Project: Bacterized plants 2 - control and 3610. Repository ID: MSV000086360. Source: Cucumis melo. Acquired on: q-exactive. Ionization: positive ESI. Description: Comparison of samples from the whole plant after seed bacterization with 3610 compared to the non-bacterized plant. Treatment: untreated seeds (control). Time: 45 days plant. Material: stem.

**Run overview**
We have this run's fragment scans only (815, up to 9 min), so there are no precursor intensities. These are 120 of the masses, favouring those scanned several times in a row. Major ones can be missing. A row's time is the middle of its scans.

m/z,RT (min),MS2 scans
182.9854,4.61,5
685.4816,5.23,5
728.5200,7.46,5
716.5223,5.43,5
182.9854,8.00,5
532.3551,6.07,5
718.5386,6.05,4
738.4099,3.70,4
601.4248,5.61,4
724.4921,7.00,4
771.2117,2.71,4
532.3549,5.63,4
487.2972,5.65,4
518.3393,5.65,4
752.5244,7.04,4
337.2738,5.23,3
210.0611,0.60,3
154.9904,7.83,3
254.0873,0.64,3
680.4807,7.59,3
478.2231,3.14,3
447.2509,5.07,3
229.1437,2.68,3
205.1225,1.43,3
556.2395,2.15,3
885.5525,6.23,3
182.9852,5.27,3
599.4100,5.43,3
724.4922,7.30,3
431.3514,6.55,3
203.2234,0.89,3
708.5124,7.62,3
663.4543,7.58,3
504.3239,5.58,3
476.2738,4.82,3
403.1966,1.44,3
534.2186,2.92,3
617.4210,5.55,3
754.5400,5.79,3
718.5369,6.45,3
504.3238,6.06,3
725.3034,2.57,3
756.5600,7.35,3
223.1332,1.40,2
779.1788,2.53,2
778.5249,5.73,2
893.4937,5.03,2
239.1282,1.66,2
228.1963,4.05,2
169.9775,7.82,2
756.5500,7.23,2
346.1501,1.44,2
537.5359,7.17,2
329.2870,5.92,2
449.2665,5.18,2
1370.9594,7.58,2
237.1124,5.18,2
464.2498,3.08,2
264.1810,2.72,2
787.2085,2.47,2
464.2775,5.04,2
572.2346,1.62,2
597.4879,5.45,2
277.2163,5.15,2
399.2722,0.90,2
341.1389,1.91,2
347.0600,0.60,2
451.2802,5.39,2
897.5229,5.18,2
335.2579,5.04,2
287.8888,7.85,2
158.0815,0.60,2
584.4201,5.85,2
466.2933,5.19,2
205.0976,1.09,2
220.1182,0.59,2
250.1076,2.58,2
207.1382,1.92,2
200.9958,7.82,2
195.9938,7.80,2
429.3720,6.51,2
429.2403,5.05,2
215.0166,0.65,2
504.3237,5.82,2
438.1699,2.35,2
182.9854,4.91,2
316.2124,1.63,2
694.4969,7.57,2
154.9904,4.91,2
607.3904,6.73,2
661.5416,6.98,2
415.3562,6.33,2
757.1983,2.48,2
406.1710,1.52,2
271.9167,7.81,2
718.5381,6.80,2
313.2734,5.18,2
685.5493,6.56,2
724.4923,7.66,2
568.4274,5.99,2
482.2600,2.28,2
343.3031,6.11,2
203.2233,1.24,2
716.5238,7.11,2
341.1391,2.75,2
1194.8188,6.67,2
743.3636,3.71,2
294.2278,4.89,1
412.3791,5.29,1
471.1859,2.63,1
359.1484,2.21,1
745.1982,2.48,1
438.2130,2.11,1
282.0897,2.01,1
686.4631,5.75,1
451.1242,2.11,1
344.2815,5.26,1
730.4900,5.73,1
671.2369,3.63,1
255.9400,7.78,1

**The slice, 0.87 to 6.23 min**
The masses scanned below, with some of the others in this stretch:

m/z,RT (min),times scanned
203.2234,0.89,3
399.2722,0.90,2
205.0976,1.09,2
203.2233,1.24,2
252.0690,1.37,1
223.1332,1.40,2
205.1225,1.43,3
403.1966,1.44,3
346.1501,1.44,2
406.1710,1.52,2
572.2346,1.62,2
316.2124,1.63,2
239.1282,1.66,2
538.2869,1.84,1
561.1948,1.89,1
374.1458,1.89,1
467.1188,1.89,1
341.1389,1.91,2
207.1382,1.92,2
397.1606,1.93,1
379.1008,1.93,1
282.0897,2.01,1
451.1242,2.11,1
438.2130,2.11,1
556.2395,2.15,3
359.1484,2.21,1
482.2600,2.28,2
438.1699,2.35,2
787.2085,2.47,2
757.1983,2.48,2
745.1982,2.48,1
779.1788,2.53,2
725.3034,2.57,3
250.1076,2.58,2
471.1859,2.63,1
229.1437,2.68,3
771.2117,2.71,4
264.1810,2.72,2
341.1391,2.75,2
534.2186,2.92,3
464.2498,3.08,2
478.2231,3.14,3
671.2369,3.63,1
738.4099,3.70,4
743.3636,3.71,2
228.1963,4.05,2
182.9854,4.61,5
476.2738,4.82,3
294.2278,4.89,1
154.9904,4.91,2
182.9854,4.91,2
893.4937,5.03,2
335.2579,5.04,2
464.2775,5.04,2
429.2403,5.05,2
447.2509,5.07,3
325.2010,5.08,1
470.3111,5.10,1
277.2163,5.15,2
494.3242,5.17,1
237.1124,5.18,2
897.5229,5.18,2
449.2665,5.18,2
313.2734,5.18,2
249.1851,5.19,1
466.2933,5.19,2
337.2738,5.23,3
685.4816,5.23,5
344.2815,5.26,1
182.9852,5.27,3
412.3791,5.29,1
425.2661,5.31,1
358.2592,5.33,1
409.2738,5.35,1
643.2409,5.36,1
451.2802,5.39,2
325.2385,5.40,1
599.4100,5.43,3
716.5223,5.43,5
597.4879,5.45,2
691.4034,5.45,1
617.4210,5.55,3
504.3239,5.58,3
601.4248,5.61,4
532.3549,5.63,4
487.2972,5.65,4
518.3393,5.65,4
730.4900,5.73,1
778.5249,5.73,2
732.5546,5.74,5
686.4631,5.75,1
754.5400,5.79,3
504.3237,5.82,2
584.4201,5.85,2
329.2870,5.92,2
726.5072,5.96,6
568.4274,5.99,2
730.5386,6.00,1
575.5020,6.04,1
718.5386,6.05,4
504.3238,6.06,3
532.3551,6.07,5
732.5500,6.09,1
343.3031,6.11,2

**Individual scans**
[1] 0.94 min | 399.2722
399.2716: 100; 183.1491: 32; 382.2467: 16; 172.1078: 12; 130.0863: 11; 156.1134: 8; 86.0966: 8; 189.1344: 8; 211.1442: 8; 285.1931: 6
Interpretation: Likely formula C18H34N6O4 ([M+H]+, ion C18H35N6O4+). Confidence 0.99.
Peaks: 399.2716 precursor | 285.1931 C13H25N4O3+ | 211.1442 C11H19N2O2+ | 189.1344 C7H17N4O2+ | 183.1491 C10H19N2O+ | 172.1078 C7H14N3O2+ | 156.1134 C7H14N3O+ | 130.0863 C6H12NO2+ | 86.0966 C5H12N+

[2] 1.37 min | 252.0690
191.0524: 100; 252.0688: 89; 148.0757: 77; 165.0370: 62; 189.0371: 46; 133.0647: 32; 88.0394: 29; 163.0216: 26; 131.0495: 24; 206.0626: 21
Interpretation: Likely formula C12H13NO3S ([M+H]+, ion C12H14NO3S+). Confidence 0.96.
Chance of each structure for C12H13NO3S [M+H]+: O=C(O)C1CSC2(CCOc3ccccc32)N1, p=41% | O=C(O)C1CSC2(COCc3ccccc32)N1, p=5% | O=C(O)C1CSC2(CCc3cc(O)ccc32)N1 (in silico), p=3% | none of these, p=51%
Peaks: 252.0688 precursor | 206.0626 C11H12NOS+ (CH2O2 lost) | 191.0524 C11H11OS+ (CH3NO2 lost) | 189.0371 C11H9OS+ (CH5NO2 lost) | 165.0370 C9H9OS+ (C3H5NO2 lost) | 163.0216 C9H7OS+ (C3H7NO2 lost) | 148.0757 C9H10NO+ | 133.0647 C9H9O+ | 131.0495 C9H7O+ | 88.0394 C3H6NO2+

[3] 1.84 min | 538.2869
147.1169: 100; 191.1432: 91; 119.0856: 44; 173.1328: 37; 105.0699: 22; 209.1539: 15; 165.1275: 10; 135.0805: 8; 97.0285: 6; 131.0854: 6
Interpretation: Likely formula C24H40O12 ([M+NH4]+, ion C24H44NO12+). Confidence 0.99.
Peaks: 209.1539 C13H21O2+ | 191.1432 C13H19O+ | 173.1328 C13H17+ | 165.1275 C11H17O+ | 147.1169 C11H15+ | 135.0805 C9H11O+ | 131.0854 C10H11+ | 119.0856 C9H11+ | 105.0699 C8H9+ | 97.0285 C5H5O2+

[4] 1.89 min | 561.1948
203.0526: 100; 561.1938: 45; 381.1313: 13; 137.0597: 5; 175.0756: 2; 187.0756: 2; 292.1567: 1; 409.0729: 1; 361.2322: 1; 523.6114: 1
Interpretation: [M+Na]+ of Tanegoside (Not validated) (C26H34O12); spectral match. COc1cc(C2OCC(C(OC3OC(CO)C(O)C(O)C3O)c3ccc(O)c(OC)c3)C2CO)ccc1O Regioisomers cannot be ruled out by MS2. Compound class: Lignan glycosides.
Peaks: 561.1938 precursor | 381.1313 C20H22NaO6+ | 203.0526 C6H12NaO6+ | 187.0756 C12H11O2+ | 175.0756 C11H11O2+ | 137.0597 C8H9O2+

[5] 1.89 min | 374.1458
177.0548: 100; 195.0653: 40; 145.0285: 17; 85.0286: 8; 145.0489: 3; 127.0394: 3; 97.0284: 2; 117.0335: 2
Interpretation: Tentatively COc1cc(C=CC(=O)O)ccc1OC1OC(CO)C(O)C(O)C1O or a related isomer (C16H20O9, [M+NH4]+). Confidence 0.61. Class: Organooxygen compounds.
Peaks: 195.0653 C10H11O4+ | 177.0548 C10H9O3+ | 145.0285 C9H5O2+ | 85.0286 C4H5O2+

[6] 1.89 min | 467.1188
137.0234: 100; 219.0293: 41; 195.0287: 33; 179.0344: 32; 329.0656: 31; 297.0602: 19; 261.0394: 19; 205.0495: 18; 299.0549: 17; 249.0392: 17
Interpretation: Likely formula C21H22O12 ([M+H]+, ion C21H23O12+). Confidence 0.99.
Peaks: 329.0656 C17H13O7+ | 299.0549 C16H11O6+ | 297.0602 C13H13O8+ | 261.0394 C13H9O6+ | 249.0392 C12H9O6+ | 219.0293 C11H7O5+ | 205.0495 C11H9O4+ | 195.0287 C9H7O5+ | 179.0344 C9H7O4+ | 137.0234 C7H5O3+

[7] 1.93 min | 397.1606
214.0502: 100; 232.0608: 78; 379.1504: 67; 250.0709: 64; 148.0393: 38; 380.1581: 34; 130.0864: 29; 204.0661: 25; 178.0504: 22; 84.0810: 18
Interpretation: Formula C18H24N2O8 ([M+H]+), rings plus double bonds: 8. No structure assigned.
Peaks: 380.1581 C18H24N2O7+• | 379.1504 C18H23N2O7+ (H2O lost) | 250.0709 C12H12NO5+ | 232.0608 C12H10NO4+ | 214.0502 C12H8NO3+ | 204.0661 C11H10NO3+ | 178.0504 C9H8NO3+ | 148.0393 C8H6NO2+ | 130.0864 C6H12NO2+ | 84.0810 C5H10N+

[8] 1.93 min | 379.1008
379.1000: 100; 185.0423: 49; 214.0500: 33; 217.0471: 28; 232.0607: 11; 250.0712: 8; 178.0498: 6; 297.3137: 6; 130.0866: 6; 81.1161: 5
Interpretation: Elutes with scan 5, and together they fit one molecule, C16H20O9, as [M+NH4]+ there and [M+Na]+ here. The ion is then C16H20NaO9+.
Chance of each structure for C16H20O9 [M+Na]+: Feruloyl Hexoside, COc1cc(C=CC(=O)OC2OC(CO)C(O)C(O)C2O)ccc1O, p=12% | COc1cc(C=CC(=O)O)ccc1OC1OC(CO)C(O)C(O)C1O, p=10% | COc1ccc(C=CC(=O)O)cc1OC1OC(CO)C(O)C(O)C1O, p=4% | COc1ccc(C=CC(=O)OC2OC(CO)C(O)C(O)C2O)cc1O, p=3% | none of these, p=71%
Peaks: 379.1000 precursor | 217.0471 C10H10NaO4+ | 185.0423 C6H10NaO5+

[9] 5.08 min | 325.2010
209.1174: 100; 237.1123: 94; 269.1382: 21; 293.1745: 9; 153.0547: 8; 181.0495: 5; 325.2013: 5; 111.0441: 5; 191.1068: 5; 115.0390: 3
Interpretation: Likely formula C18H28O5 ([M+H]+, ion C18H29O5+). Confidence 0.84.
Peaks: 325.2013 precursor | 293.1745 C17H25O4+ (CH4O lost) | 269.1382 C14H21O5+ (C4H8 lost) | 237.1123 C13H17O4+ (C5H12O lost) | 209.1174 C12H17O3+ | 191.1068 C12H15O2+ | 181.0495 C9H9O4+ | 153.0547 C8H9O3+ | 111.0441 C6H7O2+

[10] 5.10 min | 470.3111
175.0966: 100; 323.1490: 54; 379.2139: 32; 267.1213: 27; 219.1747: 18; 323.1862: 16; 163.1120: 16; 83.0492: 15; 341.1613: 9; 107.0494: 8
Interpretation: Likely formula C25H40O7 ([M+NH4]+, ion C25H44NO7+). Confidence 0.84.
Chance of each structure for C25H40O7 [M+NH4]+: CCC(=O)OCC(CO)(CO)COC(=O)CCc1cc(C(C)(C)C)c(O)c(C(C)(C)C)c1 (in silico), p=20% | none of these, p=80%
Peaks: 323.1862 C18H27O5+ | 219.1747 C15H23O+ | 175.0966 C8H15O4+ | 163.1120 C11H15O+ | 107.0494 C7H7O+ | 83.0492 C5H7O+

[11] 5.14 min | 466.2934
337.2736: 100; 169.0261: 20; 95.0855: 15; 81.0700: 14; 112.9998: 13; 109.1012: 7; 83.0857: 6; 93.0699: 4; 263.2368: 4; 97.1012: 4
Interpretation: Tentatively CCCCCC=CCC=CCCCCCCCC(=O)OCC(O)COP(=O)(O)OC or a related isomer (C22H41O7P, [M+NH4]+). Confidence 0.52. Class: Glycerophospholipids.
Peaks: 337.2736 C21H37O3+ | 263.2368 C18H31O+ | 169.0261 C4H10O5P+ | 112.9998 CH6O4P+ | 109.1012 C8H13+ | 95.0855 C7H11+ | 93.0699 C7H9+ | 83.0857 C6H11+ | 81.0700 C6H9+

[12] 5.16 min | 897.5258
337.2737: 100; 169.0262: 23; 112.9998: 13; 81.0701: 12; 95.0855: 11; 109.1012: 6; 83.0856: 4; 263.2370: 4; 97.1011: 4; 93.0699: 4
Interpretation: Comes out with scan 11, and the two masses fit one molecule, C22H41O7P, as [M+NH4]+ there and [2M+H]+ here. The ion is then C44H83O14P2+.
Peaks: 337.2737 C21H37O3+ | 263.2370 C18H31O+ | 169.0262 C4H10O5P+ | 112.9998 CH6O4P+ | 109.1012 C8H13+ | 95.0855 C7H11+ | 83.0856 C6H11+ | 81.0701 C6H9+

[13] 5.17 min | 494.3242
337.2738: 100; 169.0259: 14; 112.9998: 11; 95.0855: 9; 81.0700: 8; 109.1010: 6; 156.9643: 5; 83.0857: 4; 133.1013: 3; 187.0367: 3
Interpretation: Tentative composition C24H49NO7P+. Confidence 0.75. Class: Glycerophospholipids.
Peaks: 337.2738 C21H37O3+ | 169.0259 C4H10O5P+ | 112.9998 CH6O4P+ | 109.1010 C8H13+ | 95.0855 C7H11+ | 81.0700 C6H9+

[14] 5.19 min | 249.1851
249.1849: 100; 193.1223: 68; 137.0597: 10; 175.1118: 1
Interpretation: [M+H]+ of C16H24O2, probably 3',5'-Bis(tert-butyl)-4'-hydroxyacetophenone, CC(=O)c1cc(C(C)(C)C)c(O)c(C(C)(C)C)c1. Confidence 0.86.
Chance of each structure for C16H24O2 [M+H]+: 3',5'-Bis(tert-butyl)-4'-hydroxyacetophenone, CC(=O)c1cc(C(C)(C)C)c(O)c(C(C)(C)C)c1, p=86% | 1-(3,5-dibutyl-4-hydroxyphenyl)ethanone, CCCCc1cc(C(C)=O)cc(CCCC)c1O, p=4% | none of these, p=10%
Peaks: 249.1849 precursor | 193.1223 C12H17O2+ from *c1cc(C(C)=O)cc(C(C)(C)C)c1O | 137.0597 C8H9O2+

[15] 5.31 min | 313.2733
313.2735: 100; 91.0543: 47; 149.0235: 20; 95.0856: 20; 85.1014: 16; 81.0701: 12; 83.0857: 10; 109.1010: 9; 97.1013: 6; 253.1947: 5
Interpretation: Probably MG 16:0, C19H38O4, as [M+H-H2O]+. Confidence 0.76.
Peaks: 313.2735 precursor | 109.1010 C8H13+ | 97.1013 C7H13+ | 95.0856 C7H11+ | 91.0543 C7H7+ | 85.1014 C6H13+ | 83.0857 C6H11+ | 81.0701 C6H9+

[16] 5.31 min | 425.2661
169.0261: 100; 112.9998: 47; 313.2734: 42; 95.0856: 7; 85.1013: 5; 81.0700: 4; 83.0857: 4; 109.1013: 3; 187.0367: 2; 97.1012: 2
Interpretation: Tentatively CCCCCCCCCCCCCCCC(=O)OCC(O)COP(=O)(O)OC or a related isomer (C20H41O7P, [M+H]+). Confidence 0.62. Class: Glycerophospholipids.
Peaks: 313.2734 C19H37O3+ | 169.0261 C4H10O5P+ | 112.9998 CH6O4P+ | 95.0856 C7H11+ | 85.1013 C6H13+ | 81.0700 C6H9+

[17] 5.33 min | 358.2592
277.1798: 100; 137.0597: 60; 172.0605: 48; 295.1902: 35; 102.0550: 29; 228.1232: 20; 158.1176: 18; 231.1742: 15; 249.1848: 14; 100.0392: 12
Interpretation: Tentative composition C19H36NO5+. Confidence 0.62.
Peaks: 295.1902 C17H27O4+ | 277.1798 C17H25O3+ | 249.1848 C16H25O2+ | 231.1742 C16H23O+ | 228.1232 C11H18NO4+ | 172.0605 C7H10NO4+ | 158.1176 C8H16NO2+ | 137.0597 C8H9O2+

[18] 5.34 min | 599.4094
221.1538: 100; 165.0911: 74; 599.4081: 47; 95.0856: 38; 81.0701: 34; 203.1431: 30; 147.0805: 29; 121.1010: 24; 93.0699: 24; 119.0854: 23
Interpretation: Tentative composition C40H55O4+. Confidence 0.81.
Peaks: 599.4081 precursor | 221.1538 C14H21O2+ | 203.1431 C14H19O+ | 165.0911 C10H13O2+ | 147.0805 C10H11O+ | 121.1010 C9H13+ | 119.0854 C9H11+ | 95.0856 C7H11+ | 93.0699 C7H9+ | 81.0701 C6H9+

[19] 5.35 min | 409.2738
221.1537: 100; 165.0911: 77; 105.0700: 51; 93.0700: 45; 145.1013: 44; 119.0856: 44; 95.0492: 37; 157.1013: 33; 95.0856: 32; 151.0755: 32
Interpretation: Likely formula C27H36O3 ([M+H]+, ion C27H37O3+). Confidence 0.82. Class: Prenol lipids.
Chance of each structure for C27H36O3 [M+H]+: Apo-10'-violaxanthal, CC(C=CC=O)=CC=CC=C(C)C=CC=C(C)C=CC12OC1(C)CC(O)CC2(C)C, p=23% | CC(C=CC=O)=CC=CC=C(C)C=CC=C(C)C1C=C2C(C)(C)CC(O)CC2(C)O1 (in silico), p=5% | CC(=O)CCCC(C)(C)C(=O)C=CC(C)=CC=CC(C)=CC=CC=C(C)C=CC=O, p=3% | none of these, p=69%
Peaks: 221.1537 C14H21O2+ | 165.0911 C10H13O2+ | 157.1013 C12H13+ | 151.0755 C9H11O2+ | 145.1013 C11H13+ | 119.0856 C9H11+ | 105.0700 C8H9+ | 95.0856 C7H11+ | 95.0492 C6H7O+ | 93.0700 C7H9+

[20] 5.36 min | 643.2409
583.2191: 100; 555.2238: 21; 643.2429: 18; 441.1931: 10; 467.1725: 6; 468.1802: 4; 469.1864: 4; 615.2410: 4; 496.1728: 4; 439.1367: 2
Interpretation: Likely formula C34H34N4O9 ([M+H]+, ion C34H35N4O9+). Confidence 0.84.
Peaks: 643.2429 precursor | 583.2191 C32H31N4O7+ (C2H4O2 lost) | 555.2238 C31H31N4O6+ (C3H4O3 lost) | 468.1802 C29H26NO5+ | 467.1725 C27H23N4O4+ | 441.1931 C26H25N4O3+

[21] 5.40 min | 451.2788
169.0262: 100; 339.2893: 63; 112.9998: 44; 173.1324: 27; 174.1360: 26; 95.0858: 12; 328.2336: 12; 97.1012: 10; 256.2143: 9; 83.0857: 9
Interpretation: Low-mass fragments fit 173.1324 C13H17+, 97.1012 C7H13+, 95.0858 C7H11+, 83.0857 C6H11+.

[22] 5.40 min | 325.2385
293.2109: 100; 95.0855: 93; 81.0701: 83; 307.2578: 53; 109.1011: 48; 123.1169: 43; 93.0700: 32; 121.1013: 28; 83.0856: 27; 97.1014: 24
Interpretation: A weak lead: FA 18:3;O2 methyl ester, C19H32O4, [M+H]+. Confidence 0.50.
Peaks: 293.2109 C18H29O3+ (CH4O lost) | 123.1169 C9H15+ | 121.1013 C9H13+ | 109.1011 C8H13+ | 97.1014 C7H13+ | 95.0855 C7H11+ | 93.0700 C7H9+ | 83.0856 C6H11+ | 81.0701 C6H9+

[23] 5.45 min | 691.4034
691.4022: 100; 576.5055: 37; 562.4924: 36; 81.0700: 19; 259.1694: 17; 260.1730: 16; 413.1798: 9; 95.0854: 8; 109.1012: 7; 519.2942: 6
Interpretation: Tentative composition C36H60NaO11+. A better scan would help confirm this.

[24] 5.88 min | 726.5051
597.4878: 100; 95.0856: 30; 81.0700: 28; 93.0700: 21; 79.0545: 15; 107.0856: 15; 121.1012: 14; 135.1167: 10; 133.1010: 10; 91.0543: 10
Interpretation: Tentatively CCC=CCC=CCC=CCCCCCCCC(=O)OC(COC(=O)CCCCCCCC=CCC=CCCCCC)COP(=O)(O)OC or a related isomer (C40H69O8P, [M+NH4]+). Confidence 0.66. Class: Glycerophospholipids.
Peaks: 135.1167 C10H15+ | 133.1010 C10H13+ | 121.1012 C9H13+ | 107.0856 C8H11+ | 95.0856 C7H11+ | 93.0700 C7H9+ | 91.0543 C7H7+ | 81.0700 C6H9+ | 79.0545 C6H7+

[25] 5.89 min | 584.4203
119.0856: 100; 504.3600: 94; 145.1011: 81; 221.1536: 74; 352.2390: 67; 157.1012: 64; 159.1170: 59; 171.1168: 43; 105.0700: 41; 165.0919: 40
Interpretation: Low-mass fragments fit 171.1168 C13H15+, 159.1170 C12H15+, 157.1012 C12H13+, 145.1011 C11H13+, 119.0856 C9H11+, 105.0700 C8H9+.

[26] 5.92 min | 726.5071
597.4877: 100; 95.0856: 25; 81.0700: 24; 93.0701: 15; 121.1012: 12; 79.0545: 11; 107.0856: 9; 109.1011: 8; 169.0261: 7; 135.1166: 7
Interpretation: Tentatively CCC=CCC=CCC=CCCCCCCCC(=O)OC(COC(=O)CCCCCCCC=CCC=CCCCCC)COP(=O)(O)OC or a related isomer (C40H69O8P, [M+NH4]+). Confidence 0.66. Class: Glycerophospholipids.
Peaks: 169.0261 C4H10O5P+ | 135.1166 C10H15+ | 121.1012 C9H13+ | 109.1011 C8H13+ | 107.0856 C8H11+ | 95.0856 C7H11+ | 93.0701 C7H9+ | 81.0700 C6H9+ | 79.0545 C6H7+

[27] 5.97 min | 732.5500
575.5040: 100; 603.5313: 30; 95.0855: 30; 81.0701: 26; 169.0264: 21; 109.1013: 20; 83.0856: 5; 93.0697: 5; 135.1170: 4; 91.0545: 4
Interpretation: Low-mass fragments fit 109.1013 C8H13+, 95.0855 C7H11+, 83.0856 C6H11+, 81.0701 C6H9+.

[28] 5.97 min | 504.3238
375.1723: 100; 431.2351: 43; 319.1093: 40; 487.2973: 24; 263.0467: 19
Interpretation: [M+NH4]+ of C29H43O4P; best candidate, uncertain: CC(C)(C)c1cc2c(c(C(C)(C)C)c1)OP(=O)(O)Oc1c(cc(C(C)(C)C)cc1C(C)(C)C)C2. Confidence 0.63.
Chance of each structure for C29H43O4P [M+NH4]+: CC(C)(C)c1cc2c(c(C(C)(C)C)c1)OP(=O)(O)Oc1c(cc(C(C)(C)C)cc1C(C)(C)C)C2, p=63% | none of these, p=37%
Peaks: 487.2973 C29H44O4P+ (NH3 lost) | 431.2351 C25H36O4P+ (C4H11N lost) | 375.1723 C21H28O4P+ | 319.1093 C17H20O4P+ | 263.0467 C13H12O4P+

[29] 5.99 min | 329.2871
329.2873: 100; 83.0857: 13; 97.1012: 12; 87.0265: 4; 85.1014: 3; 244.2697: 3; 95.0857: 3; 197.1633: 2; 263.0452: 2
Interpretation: Tentative composition C20H41OS+. A better scan would help confirm this. Confidence 0.88.
Peaks: 329.2873 precursor | 97.1012 C7H13+ | 95.0857 C7H11+ | 87.0265 C4H7S+ | 85.1014 C6H13+ | 83.0857 C6H11+

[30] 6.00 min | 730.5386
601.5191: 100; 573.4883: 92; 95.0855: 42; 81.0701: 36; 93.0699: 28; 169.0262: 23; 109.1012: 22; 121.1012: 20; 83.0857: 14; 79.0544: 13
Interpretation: Tentative composition C40H77NO8P+. Confidence 0.55.
Peaks: 601.5191 C39H69O4+ | 573.4883 C37H65O4+ | 169.0262 C4H10O5P+ | 121.1012 C9H13+ | 109.1012 C8H13+ | 95.0855 C7H11+ | 93.0699 C7H9+ | 83.0857 C6H11+ | 81.0701 C6H9+ | 79.0544 C6H7+

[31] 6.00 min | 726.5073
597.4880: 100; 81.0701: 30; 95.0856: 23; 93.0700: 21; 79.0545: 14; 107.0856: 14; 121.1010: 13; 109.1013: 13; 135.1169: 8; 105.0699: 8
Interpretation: Tentatively CCC=CCC=CCC=CCCCCCCCC(=O)OC(COC(=O)CCCCCCCC=CCC=CCCCCC)COP(=O)(O)OC or a related isomer (C40H69O8P, [M+NH4]+). Confidence 0.66. Class: Glycerophospholipids.
Peaks: 135.1169 C10H15+ | 121.1010 C9H13+ | 109.1013 C8H13+ | 107.0856 C8H11+ | 105.0699 C8H9+ | 95.0856 C7H11+ | 93.0700 C7H9+ | 81.0701 C6H9+ | 79.0545 C6H7+

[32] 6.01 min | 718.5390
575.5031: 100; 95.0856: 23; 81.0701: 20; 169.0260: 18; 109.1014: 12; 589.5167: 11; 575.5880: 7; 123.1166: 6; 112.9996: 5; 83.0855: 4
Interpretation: Tentatively 1-palmitoyl-2-linoleoyl-glycero-3-phosphoethanol, CCCCCC=CCC=CCCCCCCCC(=O)OC(COC(=O)CCCCCCCCCCCCCCC)COP(=O)(O)OCC or a related isomer (C39H73O8P, [M+NH4]+). Confidence 0.64. Class: Glycerophospholipids.
Peaks: 575.5031 C37H67O4+ | 169.0260 C4H10O5P+ | 123.1166 C9H15+ | 112.9996 CH6O4P+ | 109.1014 C8H13+ | 95.0856 C7H11+ | 83.0855 C6H11+ | 81.0701 C6H9+

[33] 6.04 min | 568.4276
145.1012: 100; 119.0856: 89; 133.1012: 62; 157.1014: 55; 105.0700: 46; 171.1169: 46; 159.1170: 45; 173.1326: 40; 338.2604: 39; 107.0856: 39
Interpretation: Formula candidates: C36H59NO2P+, score 0.10. Low-mass fragments fit 173.1326 C13H17+, 171.1169 C13H15+, 159.1170 C12H15+, 157.1014 C12H13+, 145.1012 C11H13+, 133.1012 C10H13+, 119.0856 C9H11+, 107.0856 C8H11+, 105.0700 C8H9+.

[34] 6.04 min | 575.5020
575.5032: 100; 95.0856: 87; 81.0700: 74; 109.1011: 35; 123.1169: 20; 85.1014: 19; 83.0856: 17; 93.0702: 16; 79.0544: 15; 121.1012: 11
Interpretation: Tentative composition C37H67O4+. The call may need more than this one scan. Confidence 0.67.
Peaks: 575.5032 precursor | 123.1169 C9H15+ | 121.1012 C9H13+ | 109.1011 C8H13+ | 95.0856 C7H11+ | 93.0702 C7H9+ | 85.1014 C6H13+ | 83.0856 C6H11+ | 81.0700 C6H9+ | 79.0544 C6H7+

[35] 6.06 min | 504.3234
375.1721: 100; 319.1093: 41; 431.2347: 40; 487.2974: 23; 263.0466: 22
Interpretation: [M+NH4]+ of C29H43O4P; best candidate, uncertain: CC(C)(C)c1cc2c(c(C(C)(C)C)c1)OP(=O)(O)Oc1c(cc(C(C)(C)C)cc1C(C)(C)C)C2. Confidence 0.63.
Chance of each structure for C29H43O4P [M+NH4]+: CC(C)(C)c1cc2c(c(C(C)(C)C)c1)OP(=O)(O)Oc1c(cc(C(C)(C)C)cc1C(C)(C)C)C2, p=63% | none of these, p=37%
Peaks: 487.2974 C29H44O4P+ (NH3 lost) | 431.2347 C25H36O4P+ (C4H11N lost) | 375.1721 C21H28O4P+ | 319.1093 C17H20O4P+ | 263.0466 C13H12O4P+

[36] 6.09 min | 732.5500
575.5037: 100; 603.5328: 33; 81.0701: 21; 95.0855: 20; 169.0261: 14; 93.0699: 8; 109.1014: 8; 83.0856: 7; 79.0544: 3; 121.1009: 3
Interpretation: Low-mass fragments fit 109.1014 C8H13+, 95.0855 C7H11+, 93.0699 C7H9+, 83.0856 C6H11+, 81.0701 C6H9+.

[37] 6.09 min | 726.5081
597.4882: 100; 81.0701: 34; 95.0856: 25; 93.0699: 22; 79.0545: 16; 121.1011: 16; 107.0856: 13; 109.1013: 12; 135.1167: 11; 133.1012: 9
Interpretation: Tentatively CCC=CCC=CCC=CCCCCCCCC(=O)OC(COC(=O)CCCCCCCC=CCC=CCCCCC)COP(=O)(O)OC or a related isomer (C40H69O8P, [M+NH4]+). Confidence 0.66. Class: Glycerophospholipids.
Peaks: 597.4882 C39H65O4+ | 135.1167 C10H15+ | 133.1012 C10H13+ | 121.1011 C9H13+ | 109.1013 C8H13+ | 107.0856 C8H11+ | 95.0856 C7H11+ | 93.0699 C7H9+ | 81.0701 C6H9+ | 79.0545 C6H7+

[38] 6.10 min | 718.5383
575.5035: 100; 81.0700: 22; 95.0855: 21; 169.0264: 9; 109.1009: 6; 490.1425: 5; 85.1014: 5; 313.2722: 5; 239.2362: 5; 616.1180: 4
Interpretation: Tentatively 1-palmitoyl-2-linoleoyl-glycero-3-phosphoethanol, CCCCCC=CCC=CCCCCCCCC(=O)OC(COC(=O)CCCCCCCCCCCCCCC)COP(=O)(O)OCC or a related isomer (C39H73O8P, [M+NH4]+). Confidence 0.65. Class: Glycerophospholipids.
Peaks: 575.5035 C37H67O4+ | 239.2362 C16H31O+ | 169.0264 C4H10O5P+ | 109.1009 C8H13+ | 95.0855 C7H11+ | 85.1014 C6H13+ | 81.0700 C6H9+

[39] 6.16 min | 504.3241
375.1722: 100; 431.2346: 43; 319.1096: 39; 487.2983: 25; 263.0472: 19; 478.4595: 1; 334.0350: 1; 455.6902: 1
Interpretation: [M+NH4]+ of C29H43O4P; best candidate, uncertain: CC(C)(C)c1cc2c(c(C(C)(C)C)c1)OP(=O)(O)Oc1c(cc(C(C)(C)C)cc1C(C)(C)C)C2. Confidence 0.63.
Chance of each structure for C29H43O4P [M+NH4]+: CC(C)(C)c1cc2c(c(C(C)(C)C)c1)OP(=O)(O)Oc1c(cc(C(C)(C)C)cc1C(C)(C)C)C2, p=63% | none of these, p=37%
Peaks: 487.2983 C29H44O4P+ (NH3 lost) | 431.2346 C25H36O4P+ (C4H11N lost) | 375.1722 C21H28O4P+ | 319.1096 C17H20O4P+ | 263.0472 C13H12O4P+

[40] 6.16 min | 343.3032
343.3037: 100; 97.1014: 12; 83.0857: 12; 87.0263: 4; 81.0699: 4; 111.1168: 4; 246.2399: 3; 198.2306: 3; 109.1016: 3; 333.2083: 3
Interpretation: Low-mass fragments fit 111.1168 C8H15+, 109.1016 C8H13+, 97.1014 C7H13+, 83.0857 C6H11+, 81.0699 C6H9+.

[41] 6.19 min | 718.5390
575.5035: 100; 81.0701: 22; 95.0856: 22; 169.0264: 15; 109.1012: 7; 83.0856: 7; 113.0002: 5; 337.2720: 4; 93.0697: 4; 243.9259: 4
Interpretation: Tentatively 1-palmitoyl-2-linoleoyl-glycero-3-phosphoethanol, CCCCCC=CCC=CCCCCCCCC(=O)OC(COC(=O)CCCCCCCCCCCCCCC)COP(=O)(O)OCC or a related isomer (C39H73O8P, [M+NH4]+). Confidence 0.65. Class: Glycerophospholipids.
Peaks: 575.5035 C37H67O4+ | 169.0264 C4H10O5P+ | 113.0002 CH6O4P+ | 109.1012 C8H13+ | 95.0856 C7H11+ | 83.0856 C6H11+ | 81.0701 C6H9+

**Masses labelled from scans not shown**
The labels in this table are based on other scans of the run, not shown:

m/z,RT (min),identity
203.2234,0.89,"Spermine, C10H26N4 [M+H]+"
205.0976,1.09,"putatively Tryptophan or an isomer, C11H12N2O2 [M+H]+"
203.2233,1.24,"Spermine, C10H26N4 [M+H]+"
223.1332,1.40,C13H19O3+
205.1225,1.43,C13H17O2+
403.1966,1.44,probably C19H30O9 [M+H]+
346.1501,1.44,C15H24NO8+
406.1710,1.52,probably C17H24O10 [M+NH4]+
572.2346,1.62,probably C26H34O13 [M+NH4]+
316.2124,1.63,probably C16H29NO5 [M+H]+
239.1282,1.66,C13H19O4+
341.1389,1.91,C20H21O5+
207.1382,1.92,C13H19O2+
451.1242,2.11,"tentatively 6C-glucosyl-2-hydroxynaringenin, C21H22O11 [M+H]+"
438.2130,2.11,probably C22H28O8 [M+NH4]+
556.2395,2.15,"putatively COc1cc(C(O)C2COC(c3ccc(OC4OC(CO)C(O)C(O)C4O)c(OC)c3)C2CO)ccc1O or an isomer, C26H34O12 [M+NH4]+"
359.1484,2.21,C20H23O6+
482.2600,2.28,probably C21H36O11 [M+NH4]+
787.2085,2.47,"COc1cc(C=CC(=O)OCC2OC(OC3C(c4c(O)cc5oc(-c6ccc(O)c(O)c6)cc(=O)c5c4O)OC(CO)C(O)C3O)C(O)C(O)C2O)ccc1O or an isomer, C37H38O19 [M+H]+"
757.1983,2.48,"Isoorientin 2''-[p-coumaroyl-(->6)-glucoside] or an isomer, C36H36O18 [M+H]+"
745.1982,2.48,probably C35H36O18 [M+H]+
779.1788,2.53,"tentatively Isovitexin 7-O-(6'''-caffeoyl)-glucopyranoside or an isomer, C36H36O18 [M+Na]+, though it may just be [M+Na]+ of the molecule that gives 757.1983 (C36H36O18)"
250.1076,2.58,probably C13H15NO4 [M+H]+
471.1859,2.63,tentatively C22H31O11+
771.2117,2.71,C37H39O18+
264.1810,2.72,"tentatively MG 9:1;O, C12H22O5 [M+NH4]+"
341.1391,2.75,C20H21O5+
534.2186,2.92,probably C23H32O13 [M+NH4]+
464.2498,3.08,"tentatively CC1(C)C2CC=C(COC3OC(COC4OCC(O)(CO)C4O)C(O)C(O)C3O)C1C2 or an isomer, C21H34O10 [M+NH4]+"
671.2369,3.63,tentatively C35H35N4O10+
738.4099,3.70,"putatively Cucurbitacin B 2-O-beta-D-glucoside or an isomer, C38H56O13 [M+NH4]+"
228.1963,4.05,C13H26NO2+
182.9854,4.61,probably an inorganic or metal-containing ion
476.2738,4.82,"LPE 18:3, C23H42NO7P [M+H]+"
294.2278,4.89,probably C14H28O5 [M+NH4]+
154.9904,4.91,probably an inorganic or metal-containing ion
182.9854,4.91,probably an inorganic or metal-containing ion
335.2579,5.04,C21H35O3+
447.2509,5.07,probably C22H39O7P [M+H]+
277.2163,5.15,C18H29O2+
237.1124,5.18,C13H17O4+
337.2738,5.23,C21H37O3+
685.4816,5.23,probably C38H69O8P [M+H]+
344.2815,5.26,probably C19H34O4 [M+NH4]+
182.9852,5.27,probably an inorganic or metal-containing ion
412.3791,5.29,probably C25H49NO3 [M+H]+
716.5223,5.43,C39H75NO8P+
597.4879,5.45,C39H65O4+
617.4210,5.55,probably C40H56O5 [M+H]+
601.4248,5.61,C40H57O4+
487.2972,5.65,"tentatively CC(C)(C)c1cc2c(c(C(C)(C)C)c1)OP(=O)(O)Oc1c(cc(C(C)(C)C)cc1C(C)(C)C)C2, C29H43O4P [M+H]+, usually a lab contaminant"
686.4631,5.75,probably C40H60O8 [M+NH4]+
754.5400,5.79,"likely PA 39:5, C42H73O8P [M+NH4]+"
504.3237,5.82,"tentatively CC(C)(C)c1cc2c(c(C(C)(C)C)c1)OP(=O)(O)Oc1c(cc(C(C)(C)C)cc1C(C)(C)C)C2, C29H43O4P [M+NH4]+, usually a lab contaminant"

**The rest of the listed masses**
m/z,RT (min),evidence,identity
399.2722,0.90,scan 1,probably C18H34N6O4 [M+H]+
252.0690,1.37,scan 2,probably C12H13NO3S [M+H]+
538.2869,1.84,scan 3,probably C24H40O12 [M+NH4]+
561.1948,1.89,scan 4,"putatively Tanegoside (Not validated) or an isomer, C26H34O12 [M+Na]+"
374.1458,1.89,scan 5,"tentatively COc1cc(C=CC(=O)O)ccc1OC1OC(CO)C(O)C(O)C1O or an isomer, C16H20O9 [M+NH4]+"
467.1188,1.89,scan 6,probably C21H22O12 [M+H]+
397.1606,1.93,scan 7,probably C18H24N2O8 [M+H]+
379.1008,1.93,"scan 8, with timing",probably [M+Na]+ of the molecule that gives 374.1458 (tentatively COc1cc(C=CC(=O)O)ccc1OC1OC(CO)C(O)C(O)C1O or an isomer)
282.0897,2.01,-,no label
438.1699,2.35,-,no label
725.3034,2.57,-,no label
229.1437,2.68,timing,probably [M+H-H2O]+ of the molecule that gives 264.1810 (tentatively MG 9:1;O)
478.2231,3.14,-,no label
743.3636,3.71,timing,probably [M+Na]+ of the molecule that gives 738.4099 (putatively Cucurbitacin B 2-O-beta-D-glucoside or an isomer)
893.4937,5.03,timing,probably [2M+H]+ of the molecule that gives 447.2509 (C22H39O7P)
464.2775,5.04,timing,probably [M+NH4]+ of the molecule that gives 447.2509 (C22H39O7P)
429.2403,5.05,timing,probably [M+H-H2O]+ of the molecule that gives 447.2509 (C22H39O7P)
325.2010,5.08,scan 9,probably C18H28O5 [M+H]+
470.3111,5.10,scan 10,probably C25H40O7 [M+NH4]+
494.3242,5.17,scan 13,tentatively C24H49NO7P+
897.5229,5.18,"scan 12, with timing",probably [2M+H]+ of the molecule that gives 466.2933 (tentatively CCCCCC=CCC=CCCCCCCCC(=O)OCC(O)COP(=O)(O)OC or an isomer)
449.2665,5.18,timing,probably [M+H]+ of the molecule that gives 466.2933 (tentatively CCCCCC=CCC=CCCCCCCCC(=O)OCC(O)COP(=O)(O)OC or an isomer)
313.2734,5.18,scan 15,"likely MG 16:0, C19H38O4 [M+H-H2O]+"
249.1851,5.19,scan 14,"likely 3',5'-Bis(tert-butyl)-4'-hydroxyacetophenone, C16H24O2 [M+H]+, usually a lab contaminant"
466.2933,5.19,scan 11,"tentatively CCCCCC=CCC=CCCCCCCCC(=O)OCC(O)COP(=O)(O)OC or an isomer, C22H41O7P [M+NH4]+"
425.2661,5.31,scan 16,"tentatively CCCCCCCCCCCCCCCC(=O)OCC(O)COP(=O)(O)OC or an isomer, C20H41O7P [M+H]+"
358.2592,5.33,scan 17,tentatively C19H36NO5+
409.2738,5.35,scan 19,probably C27H36O3 [M+H]+
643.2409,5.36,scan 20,probably C34H34N4O9 [M+H]+
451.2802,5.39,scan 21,no label
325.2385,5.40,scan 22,"tentatively FA 18:3;O2 methyl ester, C19H32O4 [M+H]+"
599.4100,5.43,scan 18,tentatively C40H55O4+
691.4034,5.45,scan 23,tentatively C36H60NaO11+
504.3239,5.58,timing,"probably [M+NH4]+ of the molecule that gives 487.2972 (C29H43O4P), usually a lab contaminant"
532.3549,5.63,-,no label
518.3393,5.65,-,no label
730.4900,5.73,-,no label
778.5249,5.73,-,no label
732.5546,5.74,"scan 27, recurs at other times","no label (perhaps background, or a peak's tail)"
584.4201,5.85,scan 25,no label
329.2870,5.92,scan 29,tentatively C20H41OS+
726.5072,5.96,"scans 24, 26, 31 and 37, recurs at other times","tentatively CCC=CCC=CCC=CCCCCCCCC(=O)OC(COC(=O)CCCCCCCC=CCC=CCCCCC)COP(=O)(O)OC or an isomer, C40H69O8P [M+NH4]+ (perhaps background, or a peak's tail)"
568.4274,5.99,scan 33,no label
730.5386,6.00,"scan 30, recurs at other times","tentatively C40H77NO8P+ (perhaps background, or a peak's tail)"
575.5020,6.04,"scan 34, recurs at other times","tentatively C37H67O4+ (perhaps background, or a peak's tail)"
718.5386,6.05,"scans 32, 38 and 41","tentatively 1-palmitoyl-2-linoleoyl-glycero-3-phosphoethanol or an isomer, C39H73O8P [M+NH4]+"
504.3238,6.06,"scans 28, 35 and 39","tentatively CC(C)(C)c1cc2c(c(C(C)(C)C)c1)OP(=O)(O)Oc1c(cc(C(C)(C)C)cc1C(C)(C)C)C2, C29H43O4P [M+NH4]+, usually a lab contaminant"
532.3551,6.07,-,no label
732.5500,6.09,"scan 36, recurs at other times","no label (perhaps background, or a peak's tail)"
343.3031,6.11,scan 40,no label

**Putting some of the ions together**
- At 1.89 min, 2 masses probably come from one molecule, tentatively COc1cc(C=CC(=O)O)ccc1OC1OC(CO)C(O)C(O)C1O or an isomer (C16H20O9): 374.1458 [M+NH4]+ and 379.1008 [M+Na]+.
- At 2.72 min, 2 masses probably come from one molecule, tentatively MG 9:1;O (C12H22O5): 264.1810 [M+NH4]+ and 229.1437 [M+H-H2O]+.
- At 3.70 min, 2 masses probably come from one molecule, putatively Cucurbitacin B 2-O-beta-D-glucoside or an isomer (C38H56O13): 738.4099 [M+NH4]+ and 743.3636 [M+Na]+.
- At 5.07 min, 4 masses probably come from one molecule, C22H39O7P: 447.2509 [M+H]+, 464.2775 [M+NH4]+, 429.2403 [M+H-H2O]+ and 893.4937 [2M+H]+.
- At 5.19 min, 3 masses probably come from one molecule, tentatively CCCCCC=CCC=CCCCCCCCC(=O)OCC(O)COP(=O)(O)OC or an isomer (C22H41O7P): 466.2933 [M+NH4]+, 449.2665 [M+H]+ and 897.5229 [2M+H]+.
- At 5.65 min, 2 masses probably come from one molecule, tentatively CC(C)(C)c1cc2c(c(C(C)(C)C)c1)OP(=O)(O)Oc1c(cc(C(C)(C)C)cc1C(C)(C)C)C2 (C29H43O4P), usually a lab contaminant: 487.2972 [M+H]+ and 504.3239 [M+NH4]+.